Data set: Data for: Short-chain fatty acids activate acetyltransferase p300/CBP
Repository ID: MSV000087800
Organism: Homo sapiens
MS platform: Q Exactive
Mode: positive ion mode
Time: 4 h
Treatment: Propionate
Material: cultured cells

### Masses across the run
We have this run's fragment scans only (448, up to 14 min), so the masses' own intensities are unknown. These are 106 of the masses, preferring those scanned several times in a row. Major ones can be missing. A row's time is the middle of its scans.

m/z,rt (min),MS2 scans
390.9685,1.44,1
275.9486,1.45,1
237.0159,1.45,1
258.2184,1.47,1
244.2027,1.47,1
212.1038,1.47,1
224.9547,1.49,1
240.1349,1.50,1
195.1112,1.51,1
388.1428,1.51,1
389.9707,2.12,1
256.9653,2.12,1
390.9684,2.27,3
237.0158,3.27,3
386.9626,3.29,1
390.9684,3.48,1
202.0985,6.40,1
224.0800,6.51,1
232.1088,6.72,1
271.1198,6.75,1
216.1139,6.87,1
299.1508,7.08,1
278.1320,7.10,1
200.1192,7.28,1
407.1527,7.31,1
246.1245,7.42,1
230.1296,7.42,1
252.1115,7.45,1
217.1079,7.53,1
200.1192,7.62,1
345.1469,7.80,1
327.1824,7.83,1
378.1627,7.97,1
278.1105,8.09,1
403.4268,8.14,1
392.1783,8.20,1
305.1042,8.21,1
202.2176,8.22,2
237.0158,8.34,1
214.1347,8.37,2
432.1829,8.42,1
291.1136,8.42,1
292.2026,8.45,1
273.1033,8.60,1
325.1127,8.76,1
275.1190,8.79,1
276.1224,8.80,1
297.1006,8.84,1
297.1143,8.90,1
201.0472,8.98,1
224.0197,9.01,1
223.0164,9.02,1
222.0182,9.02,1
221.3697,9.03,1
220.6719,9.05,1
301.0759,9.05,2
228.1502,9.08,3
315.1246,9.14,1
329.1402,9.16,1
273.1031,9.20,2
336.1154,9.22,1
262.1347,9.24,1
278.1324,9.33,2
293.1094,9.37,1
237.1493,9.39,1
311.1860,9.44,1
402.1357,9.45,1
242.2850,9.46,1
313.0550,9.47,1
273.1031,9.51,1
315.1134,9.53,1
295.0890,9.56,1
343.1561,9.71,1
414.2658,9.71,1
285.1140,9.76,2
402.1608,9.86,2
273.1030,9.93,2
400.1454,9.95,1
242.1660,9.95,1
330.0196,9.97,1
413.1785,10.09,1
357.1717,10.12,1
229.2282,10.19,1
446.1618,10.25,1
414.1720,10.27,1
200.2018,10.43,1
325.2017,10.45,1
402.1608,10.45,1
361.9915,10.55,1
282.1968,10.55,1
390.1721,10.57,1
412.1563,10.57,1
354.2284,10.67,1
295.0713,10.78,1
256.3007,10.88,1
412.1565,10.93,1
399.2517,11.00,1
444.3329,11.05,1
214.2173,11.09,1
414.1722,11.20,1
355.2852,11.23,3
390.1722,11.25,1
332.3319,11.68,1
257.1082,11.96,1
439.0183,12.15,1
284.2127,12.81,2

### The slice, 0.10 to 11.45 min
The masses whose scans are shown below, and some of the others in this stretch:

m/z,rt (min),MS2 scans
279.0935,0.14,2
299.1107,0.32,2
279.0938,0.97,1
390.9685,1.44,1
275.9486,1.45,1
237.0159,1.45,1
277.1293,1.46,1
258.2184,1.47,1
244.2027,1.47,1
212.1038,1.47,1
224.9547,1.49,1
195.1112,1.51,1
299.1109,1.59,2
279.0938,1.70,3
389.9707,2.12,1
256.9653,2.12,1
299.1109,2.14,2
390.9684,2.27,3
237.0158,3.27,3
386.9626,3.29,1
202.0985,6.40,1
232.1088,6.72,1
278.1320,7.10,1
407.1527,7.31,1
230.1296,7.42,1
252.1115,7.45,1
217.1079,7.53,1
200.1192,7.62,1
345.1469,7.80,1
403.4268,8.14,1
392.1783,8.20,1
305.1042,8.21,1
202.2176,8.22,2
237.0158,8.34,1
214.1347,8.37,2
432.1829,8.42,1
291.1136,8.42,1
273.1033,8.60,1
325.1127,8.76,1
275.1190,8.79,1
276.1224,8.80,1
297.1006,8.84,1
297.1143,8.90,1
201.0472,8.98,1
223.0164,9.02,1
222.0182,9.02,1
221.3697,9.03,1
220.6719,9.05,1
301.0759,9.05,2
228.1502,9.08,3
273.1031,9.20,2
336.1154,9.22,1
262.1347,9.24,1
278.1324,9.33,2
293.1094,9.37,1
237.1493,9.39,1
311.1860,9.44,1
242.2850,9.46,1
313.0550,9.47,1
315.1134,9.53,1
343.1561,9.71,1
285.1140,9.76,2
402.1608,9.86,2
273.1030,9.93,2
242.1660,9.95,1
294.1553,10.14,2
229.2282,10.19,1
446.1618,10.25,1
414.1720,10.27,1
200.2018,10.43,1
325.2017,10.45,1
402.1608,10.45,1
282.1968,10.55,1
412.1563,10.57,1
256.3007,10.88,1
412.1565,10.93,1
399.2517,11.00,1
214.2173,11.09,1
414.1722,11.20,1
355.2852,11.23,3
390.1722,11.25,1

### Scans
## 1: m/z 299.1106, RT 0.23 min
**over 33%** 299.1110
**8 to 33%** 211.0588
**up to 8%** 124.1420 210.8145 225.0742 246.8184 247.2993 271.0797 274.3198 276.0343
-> Losses from the precursor: C2H4 to 271.0797. Tentatively Triethyl citrate, CCOC(=O)CC(O)(CC(=O)OCC)C(=O)OCC (C12H20O7, [M+Na]+). A better scan would help confirm this.
Ranked candidates for C12H20O7 [M+Na]+: Triethyl citrate, CCOC(=O)CC(O)(CC(=O)OCC)C(=O)OCC: 0.67; other: 0.33

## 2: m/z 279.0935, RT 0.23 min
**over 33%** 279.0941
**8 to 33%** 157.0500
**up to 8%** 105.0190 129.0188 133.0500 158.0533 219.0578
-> Tentative composition C18H16OP+.

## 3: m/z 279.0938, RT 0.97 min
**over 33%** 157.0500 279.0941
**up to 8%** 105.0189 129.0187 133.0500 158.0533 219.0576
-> Tentative composition C18H16OP+.

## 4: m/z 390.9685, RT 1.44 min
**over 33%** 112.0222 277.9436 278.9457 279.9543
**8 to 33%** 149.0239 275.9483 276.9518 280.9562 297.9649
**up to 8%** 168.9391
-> Reads as inorganic or metal-containing ion.

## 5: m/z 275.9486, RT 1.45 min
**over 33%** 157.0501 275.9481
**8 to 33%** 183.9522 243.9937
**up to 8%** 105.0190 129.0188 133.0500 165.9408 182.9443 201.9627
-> Unknown.

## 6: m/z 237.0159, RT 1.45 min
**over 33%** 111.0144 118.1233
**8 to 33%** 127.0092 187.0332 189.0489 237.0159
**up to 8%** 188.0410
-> C10H9N2OS2+; most likely C10H8N2OS2 as [M+H]+. No structure assigned. Likely class: Pyridines and derivatives.
Ranked candidates for C10H8N2OS2 [M+H]+: 2-pyridin-2-ylsulfinylsulfanylpyridine, [O-][S+](Sc1ccccn1)c1ccccn1: 0.43; 1-oxido-2-(pyridin-2-yldisulfanyl)pyridin-1-ium, [O-][n+]1ccccc1SSc1ccccn1: 0.07; 4-pyridin-4-ylsulfinylsulfanylpyridine, O=S(Sc1ccncc1)c1ccncc1: 0.04; other: 0.46

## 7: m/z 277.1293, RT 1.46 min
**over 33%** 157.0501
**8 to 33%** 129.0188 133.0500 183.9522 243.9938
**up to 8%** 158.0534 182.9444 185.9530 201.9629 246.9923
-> Likely Triethyl citrate, CCOC(=O)CC(O)(CC(=O)OCC)C(=O)OCC or a close isomer (C12H20O7, [M+H]+).
Ranked candidates for C12H20O7 [M+H]+: Triethyl citrate, CCOC(=O)CC(O)(CC(=O)OCC)C(=O)OCC: 0.37; other: 0.63

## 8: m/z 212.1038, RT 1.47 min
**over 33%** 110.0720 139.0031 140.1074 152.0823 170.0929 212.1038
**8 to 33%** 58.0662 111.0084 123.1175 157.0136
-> Losses from the precursor: C2H2O to 170.0929, C2H4O2 to 152.0823. Likely methyl (2S)-2-acetamido-3-(1H-imidazol-5-yl)propanoate, COC(=O)C(Cc1cnc[nH]1)NC(C)=O (C9H13N3O3, [M+H]+). Likely class: Carboxylic acids and derivatives.
Ranked candidates for C9H13N3O3 [M+H]+: methyl (2S)-2-acetamido-3-(1H-imidazol-5-yl)propanoate, COC(=O)C(Cc1cnc[nH]1)NC(C)=O: 0.73; other: 0.27

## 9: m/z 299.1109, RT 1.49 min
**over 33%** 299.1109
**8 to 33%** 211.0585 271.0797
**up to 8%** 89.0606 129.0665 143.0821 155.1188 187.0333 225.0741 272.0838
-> Losses from the precursor: C2H4 to 271.0797. Likely Triethyl citrate, CCOC(=O)CC(O)(CC(=O)OCC)C(=O)OCC or a close isomer (C12H20O7, [M+Na]+). A better scan would help confirm this.
Ranked candidates for C12H20O7 [M+Na]+: Triethyl citrate, CCOC(=O)CC(O)(CC(=O)OCC)C(=O)OCC: 0.35; other: 0.65

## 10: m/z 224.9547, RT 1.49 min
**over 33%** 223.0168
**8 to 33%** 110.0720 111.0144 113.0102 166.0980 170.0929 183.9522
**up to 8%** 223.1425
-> Unknown.

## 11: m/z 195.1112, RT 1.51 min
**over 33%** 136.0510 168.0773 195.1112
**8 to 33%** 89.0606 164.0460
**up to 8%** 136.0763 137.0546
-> No confident match or formula.

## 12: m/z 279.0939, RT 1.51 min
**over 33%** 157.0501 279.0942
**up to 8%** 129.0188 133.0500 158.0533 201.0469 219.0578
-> Tentative composition C18H16OP+.

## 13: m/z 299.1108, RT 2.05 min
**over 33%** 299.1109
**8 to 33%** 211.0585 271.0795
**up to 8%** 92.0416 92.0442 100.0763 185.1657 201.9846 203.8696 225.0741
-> Losses from the precursor: C2H4 to 271.0795. Tentatively Triethyl citrate, CCOC(=O)CC(O)(CC(=O)OCC)C(=O)OCC (C12H20O7, [M+Na]+). Likely class: Carboxylic acids and derivatives. A better scan would help confirm this.
Ranked candidates for C12H20O7 [M+Na]+: Triethyl citrate, CCOC(=O)CC(O)(CC(=O)OCC)C(=O)OCC: 0.68; CCOC(=O)C(O)C1CCC(C(O)C(=O)OCC)O1: 0.04; other: 0.28

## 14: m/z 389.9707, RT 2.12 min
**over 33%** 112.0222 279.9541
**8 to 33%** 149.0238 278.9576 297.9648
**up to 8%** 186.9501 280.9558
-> Reads as inorganic or metal-containing ion.

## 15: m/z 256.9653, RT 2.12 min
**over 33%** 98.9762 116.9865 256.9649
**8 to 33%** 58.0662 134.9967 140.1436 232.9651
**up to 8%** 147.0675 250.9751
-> Reads as inorganic or metal-containing ion.

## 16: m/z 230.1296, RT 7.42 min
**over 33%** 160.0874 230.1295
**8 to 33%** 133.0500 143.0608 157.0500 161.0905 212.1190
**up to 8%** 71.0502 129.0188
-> C13H16N3O+; most likely C13H15N3O as [M+H]+. No structure assigned.
Ranked candidates for C13H15N3O [M+H]+: CCCC(=O)NNc1ccc2ccccc2n1 (in silico): 0.09; CC(C)C(=O)NNc1ccc2ccccc2n1 (in silico): 0.04; other: 0.87

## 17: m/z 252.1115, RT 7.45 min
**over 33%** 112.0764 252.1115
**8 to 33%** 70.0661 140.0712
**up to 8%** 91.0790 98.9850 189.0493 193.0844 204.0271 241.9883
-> Comes out with scan 16, and together they fit one molecule, C13H15N3O, as [M+H]+ there and [M+Na]+ here. So this ion is probably C13H15N3NaO+.

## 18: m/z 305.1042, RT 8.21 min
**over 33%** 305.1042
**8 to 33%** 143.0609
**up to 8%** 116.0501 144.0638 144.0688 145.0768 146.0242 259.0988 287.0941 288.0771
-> Fragments: 287.0941 C17H11N4O+, 145.0768 C9H9N2+, 143.0609 C9H7N2+, 116.0501 C8H6N+. C17H13N4O2+; most likely C17H12N4O2 as [M+H]+. No structure assigned.
Ranked candidates for C17H12N4O2 [M+H]+: O=c1[nH]c2ccccc2c(=O)n1N=Cc1c[nH]c2ccccc12: 0.21; O=c1[nH]c2ccccc2c(=O)n1Nc1ccc2ccccc2n1 (in silico): 0.13; other: 0.66

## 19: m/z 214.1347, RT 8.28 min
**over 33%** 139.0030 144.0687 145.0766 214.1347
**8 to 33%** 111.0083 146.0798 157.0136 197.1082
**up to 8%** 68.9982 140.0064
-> Assigned product ions: 197.1082 C13H13N2+, 145.0766 C9H9N2+. C13H16N3+; most likely C13H15N3 as [M+H]+. No structure assigned.

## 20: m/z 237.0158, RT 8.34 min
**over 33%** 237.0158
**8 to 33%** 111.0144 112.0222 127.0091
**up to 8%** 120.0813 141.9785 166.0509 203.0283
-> Assigned ions: 203.0283 C10H7N2OS+, 112.0222 C5H6NS+. C10H9N2OS2+; most likely C10H8N2OS2 as [M+H]+. No structure assigned. Likely class: Pyridines and derivatives.

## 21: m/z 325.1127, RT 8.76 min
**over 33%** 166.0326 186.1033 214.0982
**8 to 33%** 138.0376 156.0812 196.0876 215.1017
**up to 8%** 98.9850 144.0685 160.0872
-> C17H17N4OS+; most likely C17H16N4OS as [M+H]+. No structure assigned.

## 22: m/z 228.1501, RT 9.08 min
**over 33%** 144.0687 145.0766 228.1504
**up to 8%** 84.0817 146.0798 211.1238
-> Assigned ions: 211.1238 C14H15N2+, 145.0766 C9H9N2+, 84.0817 C5H10N+. C14H18N3+; most likely C14H17N3 as [M+H]+. No structure assigned. Likely class: Quinolines and derivatives.

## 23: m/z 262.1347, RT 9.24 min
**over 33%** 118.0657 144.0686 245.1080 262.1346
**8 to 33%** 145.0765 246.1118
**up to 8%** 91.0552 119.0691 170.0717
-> Assigned product ions: 245.1080 C17H13N2+, 118.0657 C8H8N+. C17H16N3+; most likely C17H15N3 as [M+H]+. No structure assigned.
Ranked candidates for C17H15N3 [M+H]+: N-[(E)-(2-methylphenyl)methylideneamino]quinolin-2-amine, Cc1ccccc1C=NNc1ccc2ccccc2n1: 0.47; N-[(E)-(4-methylphenyl)methylideneamino]quinolin-2-amine, Cc1ccc(C=NNc2ccc3ccccc3n2)cc1: 0.19; other: 0.34

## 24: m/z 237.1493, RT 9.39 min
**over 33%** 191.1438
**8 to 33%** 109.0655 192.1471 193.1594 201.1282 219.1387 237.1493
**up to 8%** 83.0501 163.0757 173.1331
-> C14H21O3+; most likely C14H20O3 as [M+H]+. No structure assigned.

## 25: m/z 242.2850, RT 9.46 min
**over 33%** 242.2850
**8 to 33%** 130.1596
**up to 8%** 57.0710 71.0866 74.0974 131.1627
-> Assigned product ions: 130.1596 C8H20N+, 74.0974 C4H12N+, 71.0866 C5H11+, 57.0710 C4H9+. The ion is C16H36N+. Likely class: Organonitrogen compounds.

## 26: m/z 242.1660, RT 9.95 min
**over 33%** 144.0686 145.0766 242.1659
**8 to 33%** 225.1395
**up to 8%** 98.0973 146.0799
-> C15H20N3+; most likely C15H19N3 as [M+H]+. No structure assigned.

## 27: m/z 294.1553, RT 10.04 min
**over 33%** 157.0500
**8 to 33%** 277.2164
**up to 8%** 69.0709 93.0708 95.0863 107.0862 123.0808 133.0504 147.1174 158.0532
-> Best structure, with high confidence: Triethyl citrate, CCOC(=O)CC(O)(CC(=O)OCC)C(=O)OCC (C12H20O7, [M+NH4]+). Likely class: Carboxylic acids and derivatives.
Ranked candidates for C12H20O7 [M+NH4]+: Triethyl citrate, CCOC(=O)CC(O)(CC(=O)OCC)C(=O)OCC: 0.90; other: 0.10

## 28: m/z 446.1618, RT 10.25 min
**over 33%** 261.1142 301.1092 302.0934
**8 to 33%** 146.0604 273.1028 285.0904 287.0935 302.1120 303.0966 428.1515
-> Formula C19H21ClFN9O ([M+H]+), rings plus double bonds: 13. No structure assigned.

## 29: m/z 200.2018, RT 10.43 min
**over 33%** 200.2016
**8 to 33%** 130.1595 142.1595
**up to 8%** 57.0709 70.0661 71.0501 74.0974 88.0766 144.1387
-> Fragments: 144.1387 C8H18NO+, 142.1595 C9H20N+, 130.1595 C8H20N+. C12H26NO+; most likely C12H25NO as [M+H]+. No structure assigned.
Ranked candidates for C12H25NO [M+H]+: N,N-dibutylbutanamide, CCCCN(CCCC)C(=O)CCC: 0.17; 4-(dibutylamino)butanal, CCCCN(CCCC)CCCC=O: 0.07; other: 0.76

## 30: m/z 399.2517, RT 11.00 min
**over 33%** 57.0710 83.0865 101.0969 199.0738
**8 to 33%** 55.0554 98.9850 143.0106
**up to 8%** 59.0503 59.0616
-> Assigned product ions: 199.0738 C6H16O5P+, 143.0106 C2H8O5P+, 101.0969 C6H13O+, 83.0865 C6H11+, 57.0710 C4H9+, 55.0554 C4H7+. C18H39O7P, seen as [M+H]+. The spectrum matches Tri(butoxyethyl)phosphate, CCCCOCCOP(=O)(OCCOCCCC)OCCOCCCC (MSI level 2). Stereochemistry is not determined. Compound class: Organic phosphoric acids and derivatives.

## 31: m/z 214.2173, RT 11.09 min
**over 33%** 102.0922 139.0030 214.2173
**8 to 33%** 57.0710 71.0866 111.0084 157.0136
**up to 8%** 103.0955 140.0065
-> C13H28NO+; most likely C13H27NO as [M+H]+. No structure assigned.
Ranked candidates for C13H27NO [M+H]+: N-octylpentanamide, CCCCCCCCNC(=O)CCCC: 0.10; 3-methyl-N-octylbutanamide, CCCCCCCCNC(=O)CC(C)C: 0.04; other: 0.86

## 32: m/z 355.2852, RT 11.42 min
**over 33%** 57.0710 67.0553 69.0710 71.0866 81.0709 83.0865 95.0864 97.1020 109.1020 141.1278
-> Fragments: 95.0864 C7H11+, 83.0865 C6H11+, 81.0709 C6H9+. The ion is C21H39O4+.

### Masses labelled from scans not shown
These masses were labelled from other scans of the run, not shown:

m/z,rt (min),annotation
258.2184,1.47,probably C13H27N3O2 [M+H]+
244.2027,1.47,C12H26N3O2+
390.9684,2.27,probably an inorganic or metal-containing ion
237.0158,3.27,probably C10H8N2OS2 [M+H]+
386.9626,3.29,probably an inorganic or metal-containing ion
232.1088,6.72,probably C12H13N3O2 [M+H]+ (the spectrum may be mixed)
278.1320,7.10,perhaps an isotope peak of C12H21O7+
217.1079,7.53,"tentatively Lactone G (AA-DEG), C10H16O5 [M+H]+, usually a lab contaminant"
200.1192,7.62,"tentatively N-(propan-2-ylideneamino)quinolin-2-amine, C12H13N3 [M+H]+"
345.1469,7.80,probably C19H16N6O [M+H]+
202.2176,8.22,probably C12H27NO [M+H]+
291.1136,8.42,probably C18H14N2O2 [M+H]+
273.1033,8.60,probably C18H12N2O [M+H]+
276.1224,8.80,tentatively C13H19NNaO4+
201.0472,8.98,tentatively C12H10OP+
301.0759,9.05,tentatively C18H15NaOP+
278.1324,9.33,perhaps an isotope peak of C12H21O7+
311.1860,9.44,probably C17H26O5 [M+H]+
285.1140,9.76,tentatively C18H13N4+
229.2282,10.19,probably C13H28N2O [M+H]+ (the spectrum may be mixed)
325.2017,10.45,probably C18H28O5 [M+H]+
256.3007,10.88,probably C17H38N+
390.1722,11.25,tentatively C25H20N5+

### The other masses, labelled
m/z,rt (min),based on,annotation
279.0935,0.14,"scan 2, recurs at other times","tentatively C18H16OP+ (perhaps background, or a peak's tail)"
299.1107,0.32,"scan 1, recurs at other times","tentatively Triethyl citrate, C12H20O7 [M+Na]+, usually a lab contaminant (perhaps background, or a peak's tail)"
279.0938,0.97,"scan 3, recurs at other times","tentatively C18H16OP+ (perhaps background, or a peak's tail)"
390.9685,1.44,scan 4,probably an inorganic or metal-containing ion
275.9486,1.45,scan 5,not assigned
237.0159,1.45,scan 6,probably C10H8N2OS2 [M+H]+
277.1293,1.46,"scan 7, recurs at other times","likely Triethyl citrate or an isomer, C12H20O7 [M+H]+, usually a lab contaminant (perhaps background, or a peak's tail)"
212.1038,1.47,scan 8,"likely methyl (2S)-2-acetamido-3-(1H-imidazol-5-yl)propanoate, C9H13N3O3 [M+H]+"
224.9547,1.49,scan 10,not assigned
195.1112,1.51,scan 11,not assigned
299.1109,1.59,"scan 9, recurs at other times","likely Triethyl citrate or an isomer, C12H20O7 [M+Na]+, usually a lab contaminant (perhaps background, or a peak's tail)"
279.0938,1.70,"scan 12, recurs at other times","tentatively C18H16OP+ (perhaps background, or a peak's tail)"
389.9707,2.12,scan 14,probably an inorganic or metal-containing ion
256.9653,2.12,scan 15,probably an inorganic or metal-containing ion
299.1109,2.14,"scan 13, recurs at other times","tentatively Triethyl citrate, C12H20O7 [M+Na]+, usually a lab contaminant (perhaps background, or a peak's tail)"
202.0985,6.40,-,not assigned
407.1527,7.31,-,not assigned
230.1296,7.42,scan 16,probably C13H15N3O [M+H]+
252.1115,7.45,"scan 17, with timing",probably [M+Na]+ of the molecule that gives 230.1296 (C13H15N3O)
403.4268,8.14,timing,probably [2M+H]+ of the molecule that gives 202.2176 (C12H27NO)
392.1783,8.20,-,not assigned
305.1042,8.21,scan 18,probably C17H12N4O2 [M+H]+
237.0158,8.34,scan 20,probably C10H8N2OS2 [M+H]+
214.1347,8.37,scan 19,probably C13H15N3 [M+H]+
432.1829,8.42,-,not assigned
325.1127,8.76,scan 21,probably C17H16N4OS [M+H]+
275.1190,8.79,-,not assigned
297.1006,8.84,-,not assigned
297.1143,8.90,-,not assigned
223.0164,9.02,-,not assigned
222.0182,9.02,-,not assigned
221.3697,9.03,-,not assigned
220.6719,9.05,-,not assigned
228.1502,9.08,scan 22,probably C14H17N3 [M+H]+
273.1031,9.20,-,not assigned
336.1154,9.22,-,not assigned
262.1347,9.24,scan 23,probably C17H15N3 [M+H]+
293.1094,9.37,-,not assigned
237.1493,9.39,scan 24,probably C14H20O3 [M+H]+
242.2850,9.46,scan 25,C16H36N+
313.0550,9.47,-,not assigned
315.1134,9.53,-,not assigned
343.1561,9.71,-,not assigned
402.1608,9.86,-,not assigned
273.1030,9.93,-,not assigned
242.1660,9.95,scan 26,probably C15H19N3 [M+H]+
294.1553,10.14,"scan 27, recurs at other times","Triethyl citrate, C12H20O7 [M+NH4]+, usually a lab contaminant (perhaps background, or a peak's tail)"
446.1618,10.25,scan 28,probably C19H21ClFN9O [M+H]+
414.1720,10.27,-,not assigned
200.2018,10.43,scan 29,probably C12H25NO [M+H]+
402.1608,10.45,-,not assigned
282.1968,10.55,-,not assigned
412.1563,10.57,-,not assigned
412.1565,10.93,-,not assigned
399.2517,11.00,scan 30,"putatively Tri(butoxyethyl)phosphate, C18H39O7P [M+H]+, usually a lab contaminant"
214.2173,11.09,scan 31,probably C13H27NO [M+H]+
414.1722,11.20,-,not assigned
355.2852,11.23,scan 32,C21H39O4+

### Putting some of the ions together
- At 7.42 min, 2 masses probably come from one molecule, C13H15N3O: 230.1296 [M+H]+ and 252.1115 [M+Na]+.
- At 8.22 min, 2 masses probably come from one molecule, C12H27NO: 202.2176 [M+H]+ and 403.4268 [2M+H]+.